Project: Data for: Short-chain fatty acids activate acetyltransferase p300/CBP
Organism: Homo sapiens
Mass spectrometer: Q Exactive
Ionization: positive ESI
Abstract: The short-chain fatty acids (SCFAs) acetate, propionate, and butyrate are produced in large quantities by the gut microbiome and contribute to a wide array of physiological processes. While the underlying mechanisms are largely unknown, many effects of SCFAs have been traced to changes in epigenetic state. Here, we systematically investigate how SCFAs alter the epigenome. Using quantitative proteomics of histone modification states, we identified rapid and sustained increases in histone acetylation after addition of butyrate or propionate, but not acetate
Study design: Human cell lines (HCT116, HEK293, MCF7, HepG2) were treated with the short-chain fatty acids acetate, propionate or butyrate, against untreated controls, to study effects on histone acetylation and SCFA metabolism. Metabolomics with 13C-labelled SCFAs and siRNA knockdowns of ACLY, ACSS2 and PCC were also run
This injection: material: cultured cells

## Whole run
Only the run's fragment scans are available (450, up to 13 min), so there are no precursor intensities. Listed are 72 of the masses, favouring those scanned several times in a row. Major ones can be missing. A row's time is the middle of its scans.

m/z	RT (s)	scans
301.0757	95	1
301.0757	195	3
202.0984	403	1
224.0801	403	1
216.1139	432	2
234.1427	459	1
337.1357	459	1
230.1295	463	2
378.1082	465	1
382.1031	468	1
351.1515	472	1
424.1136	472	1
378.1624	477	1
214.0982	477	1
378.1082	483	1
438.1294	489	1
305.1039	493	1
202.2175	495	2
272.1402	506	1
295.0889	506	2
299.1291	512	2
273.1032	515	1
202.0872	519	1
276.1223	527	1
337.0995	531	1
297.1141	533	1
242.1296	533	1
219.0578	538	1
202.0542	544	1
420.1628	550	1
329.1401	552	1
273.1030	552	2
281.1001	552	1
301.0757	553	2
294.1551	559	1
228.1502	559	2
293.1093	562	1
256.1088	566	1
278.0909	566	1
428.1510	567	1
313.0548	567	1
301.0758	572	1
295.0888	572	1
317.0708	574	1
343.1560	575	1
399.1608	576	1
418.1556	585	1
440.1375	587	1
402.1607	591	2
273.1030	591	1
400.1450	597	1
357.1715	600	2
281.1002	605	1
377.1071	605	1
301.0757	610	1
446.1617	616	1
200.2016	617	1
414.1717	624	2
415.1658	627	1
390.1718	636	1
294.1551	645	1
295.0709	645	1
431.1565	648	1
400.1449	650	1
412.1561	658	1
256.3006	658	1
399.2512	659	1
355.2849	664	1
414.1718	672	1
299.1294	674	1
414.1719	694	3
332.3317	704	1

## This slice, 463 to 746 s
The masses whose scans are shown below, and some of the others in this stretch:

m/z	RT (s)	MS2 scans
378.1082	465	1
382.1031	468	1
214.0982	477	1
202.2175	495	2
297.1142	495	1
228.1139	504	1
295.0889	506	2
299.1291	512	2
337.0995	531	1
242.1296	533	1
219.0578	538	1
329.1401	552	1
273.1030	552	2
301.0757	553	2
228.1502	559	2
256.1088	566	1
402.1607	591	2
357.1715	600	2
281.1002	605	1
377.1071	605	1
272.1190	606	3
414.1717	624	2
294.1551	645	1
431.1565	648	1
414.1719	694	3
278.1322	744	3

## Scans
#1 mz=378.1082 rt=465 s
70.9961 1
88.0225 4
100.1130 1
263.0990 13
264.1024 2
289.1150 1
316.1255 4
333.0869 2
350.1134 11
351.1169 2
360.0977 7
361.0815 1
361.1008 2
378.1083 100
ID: Best ion formula, uncertain: C21H17FN3OS+. Estimated probability 0.73.
Fragment ions:
  70.9961 = C3H3S+
  88.0225 = C3H6NS+
  263.0990 = C17H12FN2+
  289.1150 = C19H14FN2+ (C2H3NOS lost)
  316.1255 = C20H15FN3+ (CH2OS lost)
  333.0869 = C20H14FN2S+ (CH3NO lost)
  350.1134 = C20H17FN3S+ (CO lost)
  360.0977 = C21H15FN3S+ (H2O lost)
  361.0815 = C21H14FN2OS+ (NH3 lost)
  378.1083 = precursor

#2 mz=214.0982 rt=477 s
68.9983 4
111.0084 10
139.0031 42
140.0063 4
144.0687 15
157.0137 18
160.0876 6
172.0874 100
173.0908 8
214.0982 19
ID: Ion C12H12N3O+, likely [M+H]+ of C12H11N3O; structure open. Estimated probability 0.91.
Fragment ions:
  144.0687 = C9H8N2+•
  160.0876 = C9H10N3+ (C3H2O lost)
  172.0874 = C10H10N3+ (C2H2O lost)
  214.0982 = precursor
Structure candidates for C12H11N3O [M+H]+, most likely first:
  1,2,3,5-tetrahydro-[1,4]diazepino[2,3-c]quinolin-4-one, O=C1CCNc2c(cnc3ccccc23)N1: 0.11
  none of these: 0.89

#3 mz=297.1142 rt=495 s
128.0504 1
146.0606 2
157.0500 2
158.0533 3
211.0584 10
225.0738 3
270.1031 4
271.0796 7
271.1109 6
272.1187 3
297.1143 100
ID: Mass differences fit HCN to 270.1031. Low-mass fragments fit 128.0504 C9H6N+.

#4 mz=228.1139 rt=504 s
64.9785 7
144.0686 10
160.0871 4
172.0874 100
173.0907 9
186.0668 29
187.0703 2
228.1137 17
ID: Ion C13H14N3O+, likely [M+H]+ of C13H13N3O; structure open. Estimated probability 0.92.
Fragment ions:
  144.0686 = C9H8N2+•
  172.0874 = C10H10N3+ (C3H4O lost)
  186.0668 = C10H8N3O+ (C3H6 lost)
  228.1137 = precursor
Structure candidates for C13H13N3O [M+H]+, most likely first:
  CC1CNc2c(cnc3ccccc23)NC1=O: 0.36
  none of these: 0.64

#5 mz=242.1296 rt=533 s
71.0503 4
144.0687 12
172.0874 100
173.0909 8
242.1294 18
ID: Ion C14H16N3O+, likely [M+H]+ of C14H15N3O; structure open. Estimated probability 0.96.
Fragment ions:
  71.0503 = C4H7O+
  144.0687 = C9H8N2+•
  172.0874 = C10H10N3+ (C4H6O lost)
  242.1294 = precursor

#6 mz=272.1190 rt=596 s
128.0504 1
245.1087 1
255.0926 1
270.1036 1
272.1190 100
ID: The ion is C18H14N3+. Estimated probability 1.00.
Fragment ions:
  128.0504 = C9H6N+
  245.1087 = C17H13N2+ (HCN lost)
  255.0926 = C18H11N2+ (NH3 lost)
  272.1190 = precursor

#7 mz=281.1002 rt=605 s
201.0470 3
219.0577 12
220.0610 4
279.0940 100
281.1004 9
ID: Best ion formula, uncertain: C12H18NaO6+. Another ion of the same compound would help confirm this. Some main peaks are unassigned, so the spectrum may be mixed.

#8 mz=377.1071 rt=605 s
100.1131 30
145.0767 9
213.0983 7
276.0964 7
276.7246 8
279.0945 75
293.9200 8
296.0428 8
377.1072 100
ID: Low-mass fragments fit 145.0767 C9H9N2+, 100.1131 C6H14N+.

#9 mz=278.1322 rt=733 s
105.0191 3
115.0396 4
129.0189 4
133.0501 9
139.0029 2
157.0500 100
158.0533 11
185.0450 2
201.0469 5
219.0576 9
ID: [M+H]+ of C12H20O7, probably Triethyl citrate, CCOC(=O)CC(O)(CC(=O)OCC)C(=O)OCC. Estimated probability 0.85. Likely class: Carboxylic acids and derivatives. The selected precursor is its M+1 isotope peak.

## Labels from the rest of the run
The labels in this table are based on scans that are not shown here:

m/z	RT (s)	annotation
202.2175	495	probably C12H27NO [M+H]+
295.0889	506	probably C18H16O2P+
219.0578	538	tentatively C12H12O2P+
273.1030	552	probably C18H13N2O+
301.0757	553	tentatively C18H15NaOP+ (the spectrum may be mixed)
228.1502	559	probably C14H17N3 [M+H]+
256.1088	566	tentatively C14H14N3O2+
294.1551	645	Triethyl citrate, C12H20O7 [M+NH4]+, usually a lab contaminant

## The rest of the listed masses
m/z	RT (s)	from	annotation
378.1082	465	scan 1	tentatively C21H17FN3OS+
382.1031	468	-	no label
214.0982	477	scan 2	probably C12H11N3O [M+H]+
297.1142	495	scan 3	no label
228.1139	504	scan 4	probably C13H13N3O [M+H]+
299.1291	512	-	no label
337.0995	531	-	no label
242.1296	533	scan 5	probably C14H15N3O [M+H]+
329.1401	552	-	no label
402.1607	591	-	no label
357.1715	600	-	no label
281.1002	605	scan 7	tentatively C12H18NaO6+ (the spectrum may be mixed)
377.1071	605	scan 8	no label
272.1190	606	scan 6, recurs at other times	C18H14N3+ (perhaps background, or a peak's tail)
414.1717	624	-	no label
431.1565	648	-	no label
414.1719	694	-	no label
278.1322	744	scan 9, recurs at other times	perhaps an isotope peak of C12H21O7+ (perhaps background, or a peak's tail)